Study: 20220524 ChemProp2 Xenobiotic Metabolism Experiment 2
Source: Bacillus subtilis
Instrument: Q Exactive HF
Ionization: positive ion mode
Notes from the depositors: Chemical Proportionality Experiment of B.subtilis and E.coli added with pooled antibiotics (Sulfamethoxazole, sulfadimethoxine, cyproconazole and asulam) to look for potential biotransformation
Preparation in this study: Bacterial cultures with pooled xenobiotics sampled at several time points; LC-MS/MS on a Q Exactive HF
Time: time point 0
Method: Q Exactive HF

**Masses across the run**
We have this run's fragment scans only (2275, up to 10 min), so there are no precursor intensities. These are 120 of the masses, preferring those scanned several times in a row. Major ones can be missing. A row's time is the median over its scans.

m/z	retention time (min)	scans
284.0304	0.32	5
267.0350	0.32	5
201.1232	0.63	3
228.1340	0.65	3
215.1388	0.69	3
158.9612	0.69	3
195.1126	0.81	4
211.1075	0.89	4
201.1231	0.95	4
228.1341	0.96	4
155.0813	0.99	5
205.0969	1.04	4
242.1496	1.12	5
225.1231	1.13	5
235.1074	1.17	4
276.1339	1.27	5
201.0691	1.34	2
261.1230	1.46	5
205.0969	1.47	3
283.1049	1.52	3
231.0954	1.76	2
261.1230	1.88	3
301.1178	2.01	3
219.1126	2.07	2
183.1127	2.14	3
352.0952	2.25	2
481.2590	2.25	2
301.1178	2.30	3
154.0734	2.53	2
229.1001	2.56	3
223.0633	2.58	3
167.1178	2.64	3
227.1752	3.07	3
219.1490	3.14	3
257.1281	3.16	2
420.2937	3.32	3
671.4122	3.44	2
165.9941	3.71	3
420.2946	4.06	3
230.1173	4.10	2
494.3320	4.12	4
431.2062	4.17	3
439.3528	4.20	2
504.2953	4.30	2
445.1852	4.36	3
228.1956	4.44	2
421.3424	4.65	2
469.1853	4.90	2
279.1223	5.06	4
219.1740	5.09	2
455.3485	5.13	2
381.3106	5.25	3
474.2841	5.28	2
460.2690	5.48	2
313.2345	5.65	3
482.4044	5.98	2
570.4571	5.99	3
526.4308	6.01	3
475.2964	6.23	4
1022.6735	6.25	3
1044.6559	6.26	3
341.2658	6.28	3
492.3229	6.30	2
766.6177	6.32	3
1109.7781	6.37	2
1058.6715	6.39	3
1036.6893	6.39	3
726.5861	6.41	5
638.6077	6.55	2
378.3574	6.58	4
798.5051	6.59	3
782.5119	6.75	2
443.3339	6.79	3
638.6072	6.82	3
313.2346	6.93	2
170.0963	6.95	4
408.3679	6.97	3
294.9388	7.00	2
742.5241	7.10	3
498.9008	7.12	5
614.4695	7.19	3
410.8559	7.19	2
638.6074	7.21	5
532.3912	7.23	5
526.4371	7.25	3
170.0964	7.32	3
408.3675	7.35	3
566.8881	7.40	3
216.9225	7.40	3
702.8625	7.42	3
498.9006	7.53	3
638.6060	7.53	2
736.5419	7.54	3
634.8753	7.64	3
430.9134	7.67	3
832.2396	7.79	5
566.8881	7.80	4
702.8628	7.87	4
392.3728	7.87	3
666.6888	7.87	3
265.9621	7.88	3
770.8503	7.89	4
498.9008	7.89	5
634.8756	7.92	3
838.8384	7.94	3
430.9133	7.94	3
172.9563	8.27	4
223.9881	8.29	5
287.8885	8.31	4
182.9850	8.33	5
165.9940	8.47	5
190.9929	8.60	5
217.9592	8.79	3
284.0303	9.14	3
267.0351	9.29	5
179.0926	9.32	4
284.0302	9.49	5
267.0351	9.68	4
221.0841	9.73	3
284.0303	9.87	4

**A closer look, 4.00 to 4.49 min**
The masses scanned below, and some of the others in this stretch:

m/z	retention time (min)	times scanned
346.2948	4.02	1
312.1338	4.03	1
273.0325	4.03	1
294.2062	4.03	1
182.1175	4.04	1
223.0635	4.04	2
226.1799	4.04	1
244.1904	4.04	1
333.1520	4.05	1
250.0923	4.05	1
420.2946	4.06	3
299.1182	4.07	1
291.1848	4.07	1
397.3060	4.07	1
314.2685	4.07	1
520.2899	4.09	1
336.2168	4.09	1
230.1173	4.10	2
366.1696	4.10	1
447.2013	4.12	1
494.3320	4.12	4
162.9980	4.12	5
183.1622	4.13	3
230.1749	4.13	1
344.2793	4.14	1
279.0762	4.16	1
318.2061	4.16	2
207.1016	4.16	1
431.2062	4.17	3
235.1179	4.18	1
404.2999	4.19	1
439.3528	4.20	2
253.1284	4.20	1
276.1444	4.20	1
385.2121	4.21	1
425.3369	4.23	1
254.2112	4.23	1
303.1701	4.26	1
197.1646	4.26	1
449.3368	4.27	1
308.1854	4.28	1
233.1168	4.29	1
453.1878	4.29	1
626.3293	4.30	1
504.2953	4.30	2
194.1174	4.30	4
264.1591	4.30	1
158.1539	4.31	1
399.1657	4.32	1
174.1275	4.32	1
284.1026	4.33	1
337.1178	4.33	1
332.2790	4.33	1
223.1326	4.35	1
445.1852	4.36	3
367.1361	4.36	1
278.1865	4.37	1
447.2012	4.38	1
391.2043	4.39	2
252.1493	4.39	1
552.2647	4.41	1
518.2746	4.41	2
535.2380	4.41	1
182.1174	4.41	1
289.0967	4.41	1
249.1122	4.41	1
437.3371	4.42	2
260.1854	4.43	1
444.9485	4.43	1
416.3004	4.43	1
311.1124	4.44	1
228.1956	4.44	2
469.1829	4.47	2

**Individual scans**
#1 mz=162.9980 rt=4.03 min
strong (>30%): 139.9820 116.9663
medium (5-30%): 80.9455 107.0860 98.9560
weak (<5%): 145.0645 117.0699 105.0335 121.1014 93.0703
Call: Likely inorganic or metal-containing ion. A better scan would help confirm this. Confidence 0.78.

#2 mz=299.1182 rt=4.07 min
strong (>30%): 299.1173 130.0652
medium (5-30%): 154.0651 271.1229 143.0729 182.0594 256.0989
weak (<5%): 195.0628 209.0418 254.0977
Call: Ion formula probably C20H15N2O+. Confidence 0.75.
Peak assignments:
- 130.0652 = C9H8N+
- 143.0729 = C10H9N+•
- 154.0651 = C11H8N+
- 182.0594 = C12H8NO+
- 271.1229 = C19H15N2+ (CO lost)
- 299.1173 = C20H15N2O+ (precursor)

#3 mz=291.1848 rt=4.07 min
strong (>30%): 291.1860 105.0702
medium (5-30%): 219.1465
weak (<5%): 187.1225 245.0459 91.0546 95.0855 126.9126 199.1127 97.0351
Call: Composition C20H23N2+; not identified further. Confidence 0.99.
Structure candidates for C20H22N2 [M+H]+, most likely first:
- 4-phenyl-1-(2-phenylethyl)piperidine-4-carbonitrile, N#CC1(c2ccccc2)CCN(CCc2ccccc2)CC1: 15%
- none of these: 85%
Peak assignments:
- 91.0546 = C7H7+
- 95.0855 = C7H11+
- 105.0702 = C8H9+
- 187.1225 = C12H15N2+
- 291.1860 = C20H23N2+ (precursor)

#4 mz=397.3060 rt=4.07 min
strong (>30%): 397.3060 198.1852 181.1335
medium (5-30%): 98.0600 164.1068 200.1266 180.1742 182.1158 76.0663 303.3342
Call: Ion formula probably C22H41N2O4+. Confidence 0.64.
Peak assignments:
- 98.0600 = C5H8NO+
- 164.1068 = C10H14NO+
- 180.1742 = C12H22N+
- 181.1335 = C10H17N2O+
- 198.1852 = C12H24NO+
- 397.3060 = C22H41N2O4+ (precursor)

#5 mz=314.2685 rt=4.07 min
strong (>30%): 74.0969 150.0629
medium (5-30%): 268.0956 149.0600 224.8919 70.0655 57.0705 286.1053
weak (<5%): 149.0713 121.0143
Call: Likely formula C18H35NO3 ([M+H]+, ion C18H36NO3+).

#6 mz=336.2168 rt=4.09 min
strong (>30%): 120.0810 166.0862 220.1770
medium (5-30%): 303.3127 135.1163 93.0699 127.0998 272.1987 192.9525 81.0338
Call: Likely formula C19H29NO4 ([M+H]+, ion C19H30NO4+). Confidence 0.96.
Structure candidates for C19H29NO4 [M+H]+, most likely first:
- CC(O)CCCCCCCC(=O)NC(Cc1ccccc1)C(=O)O (in silico): 9%
- 3-hydroxydecanoyl phenylalanine, CCCCCCCC(O)CC(=O)NC(Cc1ccccc1)C(=O)O (in silico): 4%
- none of these: 87%
Peak assignments:
- 81.0338 = C5H5O+
- 93.0699 = C7H9+
- 120.0810 = C8H10N+
- 135.1163 = C10H15+
- 166.0862 = C9H12NO2+

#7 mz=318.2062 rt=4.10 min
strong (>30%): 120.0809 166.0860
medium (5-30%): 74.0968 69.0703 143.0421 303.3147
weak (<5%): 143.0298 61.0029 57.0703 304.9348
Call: Composition C19H28NO3+; not identified further. Confidence 1.00. Likely class: Carboxylic acids and derivatives.
Peak assignments:
- 57.0703 = C4H9+
- 69.0703 = C5H9+
- 74.0968 = C4H12N+
- 120.0809 = C8H10N+
- 166.0860 = C9H12NO2+

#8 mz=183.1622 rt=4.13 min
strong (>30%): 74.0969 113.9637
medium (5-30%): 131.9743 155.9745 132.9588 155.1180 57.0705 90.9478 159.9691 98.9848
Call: Fragments with one fitting formula: 74.0969 C4H12N+. No formula scored well. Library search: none.

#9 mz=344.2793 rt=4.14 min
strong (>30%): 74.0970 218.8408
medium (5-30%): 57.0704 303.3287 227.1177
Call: Composition C19H38NO4+; not identified further. Confidence 0.93.
Peak assignments:
- 57.0704 = C4H9+
- 74.0970 = C4H12N+

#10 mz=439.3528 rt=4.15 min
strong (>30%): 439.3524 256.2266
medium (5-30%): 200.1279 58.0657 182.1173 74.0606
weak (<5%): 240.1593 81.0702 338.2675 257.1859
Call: [M+H]+ of C25H46N2O4; best candidate, uncertain: CC1(C)CC2(CC(C)(C)N1)OC1(CCCCCCCCCCC1)N(CC(O)CO)C2=O. Confidence 0.62.
Structure candidates for C25H46N2O4 [M+H]+, most likely first:
- CC1(C)CC2(CC(C)(C)N1)OC1(CCCCCCCCCCC1)N(CC(O)CO)C2=O: 62%
- none of these: 38%
Peak assignments:
- 58.0657 = C3H8N+
- 74.0606 = C3H8NO+
- 81.0702 = C6H9+
- 182.1173 = C10H16NO2+
- 200.1279 = C10H18NO3+
- 240.1593 = C13H22NO3+
- 256.2266 = C15H30NO2+
- 257.1859 = C13H25N2O3+
- 439.3524 = C25H47N2O4+ (precursor)

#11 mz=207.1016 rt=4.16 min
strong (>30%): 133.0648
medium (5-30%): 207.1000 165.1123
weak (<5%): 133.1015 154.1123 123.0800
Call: Composition C12H15O3+; not identified further. Confidence 0.97.
Peak assignments:
- 133.0648 = C9H9O+ (C3H6O2 lost)
- 207.1000 = C12H15O3+ (precursor)

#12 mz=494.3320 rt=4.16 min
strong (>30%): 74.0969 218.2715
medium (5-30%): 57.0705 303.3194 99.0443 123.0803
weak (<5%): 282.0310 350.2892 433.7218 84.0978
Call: Fragments with one fitting formula: 123.0803 C8H11O+, 99.0443 C5H7O2+. No formula scored well. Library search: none.

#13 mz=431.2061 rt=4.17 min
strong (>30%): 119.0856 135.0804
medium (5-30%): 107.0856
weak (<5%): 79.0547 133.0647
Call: Composition C24H31O7+; not identified further. Confidence 0.98.
Peak assignments:
- 107.0856 = C8H11+
- 119.0856 = C9H11+
- 135.0804 = C9H11O+

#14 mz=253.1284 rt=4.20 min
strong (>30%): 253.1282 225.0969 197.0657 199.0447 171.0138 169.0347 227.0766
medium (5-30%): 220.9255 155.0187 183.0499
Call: Losses from the precursor: C2H4 to 225.0969, C4H8 to 197.0657. No formula scored well. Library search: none.

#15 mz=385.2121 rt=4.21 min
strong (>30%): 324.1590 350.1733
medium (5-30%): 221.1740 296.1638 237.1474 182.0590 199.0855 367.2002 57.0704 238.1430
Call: Ion formula probably C22H29N2O4+. Confidence 0.65.
Peak assignments:
- 57.0704 = C4H9+
- 238.1430 = C13H20NO3+
- 296.1638 = C19H22NO2+ (C3H7NO2 lost)
- 324.1590 = C20H22NO3+ (C2H7NO lost)

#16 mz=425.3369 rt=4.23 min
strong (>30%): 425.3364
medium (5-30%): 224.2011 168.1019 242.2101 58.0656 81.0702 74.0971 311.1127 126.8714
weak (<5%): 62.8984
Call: Fragments with one fitting formula: 168.1019 C9H14NO2+, 81.0702 C6H9+. No formula scored well. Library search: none.

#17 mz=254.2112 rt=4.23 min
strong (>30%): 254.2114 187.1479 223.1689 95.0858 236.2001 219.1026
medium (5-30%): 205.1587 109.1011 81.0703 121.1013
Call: Composition C15H28NO2+; not identified further. Confidence 0.98.
Peak assignments:
- 81.0703 = C6H9+
- 95.0858 = C7H11+
- 109.1011 = C8H13+
- 121.1013 = C9H13+
- 187.1479 = C14H19+
- 205.1587 = C14H21O+
- 223.1689 = C14H23O2+ (CH5N lost)
- 236.2001 = C15H26NO+ (H2O lost)
- 254.2114 = C15H28NO2+ (precursor)

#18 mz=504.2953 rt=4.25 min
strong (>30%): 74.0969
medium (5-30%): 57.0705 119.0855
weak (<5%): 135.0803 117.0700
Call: Fragments with one fitting formula: 119.0855 C9H11+, 74.0969 C4H12N+. No formula scored well. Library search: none.

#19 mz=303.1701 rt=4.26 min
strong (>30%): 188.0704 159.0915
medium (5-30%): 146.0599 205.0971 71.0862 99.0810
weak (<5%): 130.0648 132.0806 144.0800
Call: Likely formula C17H22N2O3 ([M+H]+, ion C17H23N2O3+). Confidence 1.00.
Structure candidates for C17H22N2O3 [M+H]+, most likely first:
- 2-(hexanoylamino)-3-(1H-indol-3-yl)propanoic acid, CCCCCC(=O)NC(Cc1c[nH]c2ccccc12)C(=O)O (in silico): 9%
- 3-(1H-indol-3-yl)-2-(3-methylpentanoylamino)propanoic acid, CCC(C)CC(=O)NC(Cc1c[nH]c2ccccc12)C(=O)O: 8%
- CC(C)C(C)C(=O)NC(Cc1c[nH]c2ccccc12)C(=O)O: 7%
- none of these: 76%
Peak assignments:
- 71.0862 = C5H11+
- 99.0810 = C6H11O+
- 130.0648 = C9H8N+
- 132.0806 = C9H10N+
- 146.0599 = C9H8NO+
- 159.0915 = C10H11N2+
- 188.0704 = C11H10NO2+
- 205.0971 = C11H13N2O2+ (C6H10O lost)

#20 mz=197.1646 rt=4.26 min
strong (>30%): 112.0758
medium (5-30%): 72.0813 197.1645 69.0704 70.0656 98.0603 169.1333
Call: Likely formula C11H20N2O ([M+H]+, ion C11H21N2O+). Confidence 0.70.
Structure candidates for C11H20N2O [M+H]+, most likely first:
- di(piperidin-1-yl)methanone, O=C(N1CCCCC1)N1CCCCC1: 21%
- none of these: 79%
Peak assignments:
- 69.0704 = C5H9+
- 70.0656 = C4H8N+
- 72.0813 = C4H10N+
- 98.0603 = C5H8NO+ (C6H13N lost)
- 112.0758 = C6H10NO+ (C5H11N lost)
- 169.1333 = C9H17N2O+ (C2H4 lost)
- 197.1645 = C11H21N2O+ (precursor)

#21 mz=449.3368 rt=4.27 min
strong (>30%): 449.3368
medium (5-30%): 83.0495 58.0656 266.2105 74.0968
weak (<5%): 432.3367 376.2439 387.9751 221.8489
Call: Tentative formulas, best first: C26H45N2O4+ 0.52. Top candidate: [M+H]+ of C26H44N2O4. Under C26H45N2O4+: assigned product ions: 83.0495 C5H7O+, 74.0968 C4H12N+, 58.0656 C3H8N+. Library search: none.

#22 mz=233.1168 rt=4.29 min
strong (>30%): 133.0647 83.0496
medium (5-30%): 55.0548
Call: Composition C14H17O3+; not identified further. Confidence 0.99.
Peak assignments:
- 55.0548 = C4H7+
- 83.0496 = C5H7O+
- 133.0647 = C9H9O+

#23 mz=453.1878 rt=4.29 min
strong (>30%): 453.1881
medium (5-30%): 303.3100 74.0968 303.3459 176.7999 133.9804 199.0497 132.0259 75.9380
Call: Composition C24H30NaO7+; not identified further. Another ion of the same compound would help confirm this.

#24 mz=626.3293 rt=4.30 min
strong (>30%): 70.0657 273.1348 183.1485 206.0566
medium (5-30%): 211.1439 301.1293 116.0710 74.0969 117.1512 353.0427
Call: Likely formula C31H43N7O7 ([M+H]+, ion C31H44N7O7+). Confidence 0.81.
Peak assignments:
- 70.0657 = C4H8N+
- 74.0969 = C4H12N+
- 116.0710 = C5H10NO2+
- 183.1485 = C10H19N2O+
- 206.0566 = C9H8N3O3+
- 211.1439 = C11H19N2O2+
- 273.1348 = C14H17N4O2+
- 301.1293 = C15H17N4O3+

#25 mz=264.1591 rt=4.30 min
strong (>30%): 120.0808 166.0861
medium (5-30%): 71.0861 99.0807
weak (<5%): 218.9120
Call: Likely formula C15H21NO3 ([M+H]+, ion C15H22NO3+). Confidence 0.98. Likely class: Carboxylic acids and derivatives.
Structure candidates for C15H21NO3 [M+H]+, most likely first:
- Phe-C6:0, CCCCCC(=O)NC(Cc1ccccc1)C(=O)O: 10%
- 2-(4-methylpentanoylamino)-3-phenylpropanoic acid, CC(C)CCC(=O)NC(Cc1ccccc1)C(=O)O: 7%
- none of these: 83%
Peak assignments:
- 71.0861 = C5H11+
- 99.0807 = C6H11O+
- 120.0808 = C8H10N+
- 166.0861 = C9H12NO2+ (C6H10O lost)

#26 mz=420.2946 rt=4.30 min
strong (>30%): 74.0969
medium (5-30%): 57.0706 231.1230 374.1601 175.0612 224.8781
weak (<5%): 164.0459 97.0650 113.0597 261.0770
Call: Fragments with one fitting formula: 74.0969 C4H12N+. Tentative formulas, best first: C21H42NO7+ 0.45. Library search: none.

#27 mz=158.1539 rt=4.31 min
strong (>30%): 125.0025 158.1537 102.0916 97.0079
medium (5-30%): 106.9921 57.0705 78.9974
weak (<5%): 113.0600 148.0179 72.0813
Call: Likely formula C9H19NO ([M+H]+, ion C9H20NO+).

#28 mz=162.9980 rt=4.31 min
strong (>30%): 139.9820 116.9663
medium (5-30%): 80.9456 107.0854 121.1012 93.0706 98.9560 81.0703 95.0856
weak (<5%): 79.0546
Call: Likely inorganic or metal-containing ion. A better scan would help confirm this. Confidence 0.78.

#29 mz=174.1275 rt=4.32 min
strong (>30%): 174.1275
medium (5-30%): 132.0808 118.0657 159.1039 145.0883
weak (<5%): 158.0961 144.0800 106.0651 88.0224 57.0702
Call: Likely 2,2,4-Trimethyl-1,2-dihydroquinoline, CC1=CC(C)(C)Nc2ccccc21 (C12H15N, [M+H]+). Confidence 0.86.
Structure candidates for C12H15N [M+H]+, most likely first:
- 2,2,4-Trimethyl-1,2-dihydroquinoline, CC1=CC(C)(C)Nc2ccccc21: 86%
- none of these: 14%
Peak assignments:
- 57.0702 = C4H9+
- 106.0651 = C7H8N+ (C5H8 lost)
- 118.0657 = C8H8N+ (C4H8 lost)
- 132.0808 = C9H10N+ (C3H6 lost)
- 144.0800 = C10H10N+ (C2H6 lost)
- 145.0883 = C10H11N+•
- 158.0961 = C11H12N+ (CH4 lost)
- 159.1039 = C11H13N+•
- 174.1275 = C12H16N+ (precursor)

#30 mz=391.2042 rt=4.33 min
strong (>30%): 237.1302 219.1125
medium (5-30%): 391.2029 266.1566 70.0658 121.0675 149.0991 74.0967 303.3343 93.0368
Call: Fragments with one fitting formula: 74.0967 C4H12N+. Tentative formulas, best first: C21H31N2O3S+ 0.47. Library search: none.

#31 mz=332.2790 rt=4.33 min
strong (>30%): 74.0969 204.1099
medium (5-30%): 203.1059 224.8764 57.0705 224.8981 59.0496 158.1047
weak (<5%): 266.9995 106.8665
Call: Ion formula probably C18H38NO4+. Confidence 0.82.
Peak assignments:
- 57.0705 = C4H9+
- 59.0496 = C3H7O+
- 74.0969 = C4H12N+

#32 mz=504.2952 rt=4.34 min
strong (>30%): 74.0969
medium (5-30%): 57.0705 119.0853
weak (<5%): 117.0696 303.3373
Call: Tentative formulas, best first: C28H42NO7+ 0.60. Under C28H42NO7+: fragments: 119.0853 C9H11+, 117.0696 C9H9+, 57.0705 C4H9+. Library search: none.

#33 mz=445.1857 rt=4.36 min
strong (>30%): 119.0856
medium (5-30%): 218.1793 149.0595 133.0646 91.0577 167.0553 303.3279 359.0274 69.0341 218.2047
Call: Ion formula probably C24H29O8+. Confidence 0.50.
Peak assignments:
- 69.0341 = C4H5O+
- 119.0856 = C9H11+
- 133.0646 = C9H9O+
- 149.0595 = C9H9O2+
- 167.0553 = C5H11O6+

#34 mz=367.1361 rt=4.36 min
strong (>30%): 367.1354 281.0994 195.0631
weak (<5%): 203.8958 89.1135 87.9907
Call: Composition C16H24NaO8+; not identified further. Confidence 0.98.
Peak assignments:
- 195.0631 = C8H12NaO4+
- 281.0994 = C12H18NaO6+ (C4H6O2 lost)
- 367.1354 = C16H24NaO8+ (precursor)

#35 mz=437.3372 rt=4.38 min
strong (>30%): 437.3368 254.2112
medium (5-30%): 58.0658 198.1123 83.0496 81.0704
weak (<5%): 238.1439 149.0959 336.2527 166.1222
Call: Likely formula C25H44N2O4 ([M+H]+, ion C25H45N2O4+). Confidence 0.92.
Structure candidates for C25H44N2O4 [M+H]+, most likely first:
- CC1(C)CC2(CC(C)(C)N1)OC1(CCCCCCCCCCC1)N(CCC(=O)O)C2=O: 44%
- none of these: 56%
Peak assignments:
- 58.0658 = C3H8N+
- 81.0704 = C6H9+
- 83.0496 = C5H7O+
- 149.0959 = C10H13O+
- 166.1222 = C10H16NO+
- 198.1123 = C10H16NO3+
- 238.1439 = C13H20NO3+
- 254.2112 = C15H28NO2+
- 336.2527 = C20H34NO3+
- 437.3368 = C25H45N2O4+ (precursor)

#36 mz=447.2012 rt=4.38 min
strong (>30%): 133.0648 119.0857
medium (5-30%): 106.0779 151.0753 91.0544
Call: Likely formula C24H30O8 ([M+H]+, ion C24H31O8+). Confidence 0.75.
Structure candidates for C24H30O8 [M+H]+, most likely first:
- COc1ccc(C2OC3COC(c4ccc(C)c(C)c4)OC3C(C(O)CO)O2)cc1OC: 13%
- COc1ccc(C2OCC3OC(c4ccc(C)c(C)c4)OC(C(O)CO)C3O2)cc1OC: 9%
- none of these: 78%
Peak assignments:
- 91.0544 = C7H7+
- 106.0779 = C8H10+•
- 119.0857 = C9H11+
- 133.0648 = C9H9O+
- 151.0753 = C9H11O2+

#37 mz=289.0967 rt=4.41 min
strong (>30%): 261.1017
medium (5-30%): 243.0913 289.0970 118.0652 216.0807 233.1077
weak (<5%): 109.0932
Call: Likely formula C18H12N2O2 ([M+H]+, ion C18H13N2O2+). Confidence 0.89.
Structure candidates for C18H12N2O2 [M+H]+, most likely first:
- 2-(3-formyl-1H-indol-2-yl)-1H-indole-3-carbaldehyde, O=Cc1c(-c2[nH]c3ccccc3c2C=O)[nH]c2ccccc12: 11%
- O=CC(=C1C(=O)Nc2ccccc21)c1c[nH]c2ccccc12 (in silico): 8%
- 1,2-Bis(1H-indol-3-yl)ethane-1,2-dione, O=C(C(=O)c1c[nH]c2ccccc12)c1c[nH]c2ccccc12: 4%
- none of these: 77%
Peak assignments:
- 118.0652 = C8H8N+
- 216.0807 = C16H10N+ (C2H3NO2 lost)
- 233.1077 = C16H13N2+ (C2O2 lost)
- 243.0913 = C17H11N2+ (CH2O2 lost)
- 261.1017 = C17H13N2O+ (CO lost)
- 289.0970 = C18H13N2O2+ (precursor)

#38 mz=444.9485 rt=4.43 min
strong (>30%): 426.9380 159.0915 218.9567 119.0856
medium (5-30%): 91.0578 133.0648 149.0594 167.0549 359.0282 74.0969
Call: Losses from the precursor: H2O to 426.9380. Fragments with one fitting formula: 159.0915 C10H11N2+, 119.0856 C9H11+, 74.0969 C4H12N+. Often a marker: 159.0915 (tryptophan immonium); isomers are possible. No formula scored well. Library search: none.

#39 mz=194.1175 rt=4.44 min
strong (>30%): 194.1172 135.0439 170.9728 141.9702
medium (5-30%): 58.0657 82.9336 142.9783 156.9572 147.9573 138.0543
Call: Composition C11H16NO2+; not identified further. A better scan would help confirm this.

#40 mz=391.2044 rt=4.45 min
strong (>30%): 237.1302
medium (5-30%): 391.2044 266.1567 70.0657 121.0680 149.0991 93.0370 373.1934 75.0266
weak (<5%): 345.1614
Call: Formula only (level 4): C21H30N2O3S, [M+H]+.
Peak assignments:
- 70.0657 = C4H8N+
- 75.0266 = C3H7S+
- 93.0370 = C3H9OS+
- 121.0680 = C5H13OS+
- 149.0991 = C7H17OS+
- 237.1302 = C14H21OS+
- 266.1567 = C15H24NOS+
- 391.2044 = C21H31N2O3S+ (precursor)

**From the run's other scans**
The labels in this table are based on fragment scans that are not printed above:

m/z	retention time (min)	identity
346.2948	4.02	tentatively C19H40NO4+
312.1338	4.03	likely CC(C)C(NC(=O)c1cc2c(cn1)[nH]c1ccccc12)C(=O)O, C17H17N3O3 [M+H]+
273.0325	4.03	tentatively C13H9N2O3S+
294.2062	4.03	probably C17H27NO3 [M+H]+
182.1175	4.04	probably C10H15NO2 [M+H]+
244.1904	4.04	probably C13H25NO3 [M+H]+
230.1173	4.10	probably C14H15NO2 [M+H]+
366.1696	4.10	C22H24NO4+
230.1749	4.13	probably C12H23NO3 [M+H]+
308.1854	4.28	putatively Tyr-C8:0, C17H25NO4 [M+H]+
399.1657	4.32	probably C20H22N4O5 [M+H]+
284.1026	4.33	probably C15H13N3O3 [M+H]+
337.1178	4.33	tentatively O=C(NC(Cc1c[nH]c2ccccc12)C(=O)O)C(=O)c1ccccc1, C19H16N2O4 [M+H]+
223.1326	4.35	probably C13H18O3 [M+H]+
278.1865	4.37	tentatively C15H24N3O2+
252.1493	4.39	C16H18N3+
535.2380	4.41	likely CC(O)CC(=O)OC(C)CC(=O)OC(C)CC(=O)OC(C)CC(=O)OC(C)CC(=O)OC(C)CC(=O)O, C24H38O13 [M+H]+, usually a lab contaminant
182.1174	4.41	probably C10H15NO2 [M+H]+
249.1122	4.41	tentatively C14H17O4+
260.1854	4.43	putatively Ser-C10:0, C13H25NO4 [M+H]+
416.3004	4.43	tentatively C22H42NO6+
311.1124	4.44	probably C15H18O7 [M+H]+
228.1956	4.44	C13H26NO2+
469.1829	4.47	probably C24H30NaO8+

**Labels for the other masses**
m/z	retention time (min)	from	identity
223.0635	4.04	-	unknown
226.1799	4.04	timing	probably [M+H-H2O]+ of the molecule that gives 244.1904 (C13H25NO3)
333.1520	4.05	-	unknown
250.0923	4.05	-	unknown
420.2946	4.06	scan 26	unknown
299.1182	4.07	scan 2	tentatively C20H15N2O+
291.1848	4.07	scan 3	C20H23N2+
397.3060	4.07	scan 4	tentatively C22H41N2O4+
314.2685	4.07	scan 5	probably C18H35NO3 [M+H]+
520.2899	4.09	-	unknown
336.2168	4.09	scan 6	probably C19H29NO4 [M+H]+
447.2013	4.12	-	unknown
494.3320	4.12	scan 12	unknown
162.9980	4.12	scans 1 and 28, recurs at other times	probably an inorganic or metal-containing ion (perhaps background, or a peak's tail)
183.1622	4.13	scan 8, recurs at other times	unknown (perhaps background, or a peak's tail)
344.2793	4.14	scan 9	C19H38NO4+
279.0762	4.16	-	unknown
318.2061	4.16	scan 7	C19H28NO3+
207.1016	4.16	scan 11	C12H15O3+
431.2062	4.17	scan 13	C24H31O7+
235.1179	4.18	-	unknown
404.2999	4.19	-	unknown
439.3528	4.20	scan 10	tentatively CC1(C)CC2(CC(C)(C)N1)OC1(CCCCCCCCCCC1)N(CC(O)CO)C2=O, C25H46N2O4 [M+H]+, usually a lab contaminant
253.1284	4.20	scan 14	unknown
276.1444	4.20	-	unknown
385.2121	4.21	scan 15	tentatively C22H29N2O4+
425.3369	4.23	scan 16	unknown
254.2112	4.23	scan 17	C15H28NO2+
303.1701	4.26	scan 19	probably C17H22N2O3 [M+H]+
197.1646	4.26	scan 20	probably C11H20N2O [M+H]+
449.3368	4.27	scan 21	unknown
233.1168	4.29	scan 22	C14H17O3+
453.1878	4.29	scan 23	probably C24H30NaO7+
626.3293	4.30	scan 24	probably C31H43N7O7 [M+H]+
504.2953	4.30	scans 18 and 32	unknown
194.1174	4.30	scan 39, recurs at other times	probably C11H16NO2+ (perhaps background, or a peak's tail)
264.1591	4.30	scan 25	probably C15H21NO3 [M+H]+
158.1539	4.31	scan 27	probably C9H19NO [M+H]+
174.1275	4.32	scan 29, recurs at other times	likely 2,2,4-Trimethyl-1,2-dihydroquinoline, C12H15N [M+H]+, usually a lab contaminant (perhaps background, or a peak's tail)
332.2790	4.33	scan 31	tentatively C18H38NO4+
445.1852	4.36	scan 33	tentatively C24H29O8+
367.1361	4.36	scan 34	C16H24NaO8+
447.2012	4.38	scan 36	probably C24H30O8 [M+H]+
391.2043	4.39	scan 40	probably C21H30N2O3S [M+H]+
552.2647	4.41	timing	probably [M+NH4]+ of the molecule that gives 535.2380 (C24H38O13), usually a lab contaminant
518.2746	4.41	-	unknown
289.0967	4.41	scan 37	probably C18H12N2O2 [M+H]+
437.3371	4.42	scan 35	probably C25H44N2O4 [M+H]+
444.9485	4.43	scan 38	unknown

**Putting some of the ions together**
- At 4.04 min, 2 masses probably come from one molecule, C13H25NO3: 244.1904 [M+H]+ and 226.1799 [M+H-H2O]+.
- At 4.41 min, 2 masses probably come from one molecule, likely CC(O)CC(=O)OC(C)CC(=O)OC(C)CC(=O)OC(C)CC(=O)OC(C)CC(=O)OC(C)CC(=O)O (C24H38O13), usually a lab contaminant: 535.2380 [M+H]+ and 552.2647 [M+NH4]+.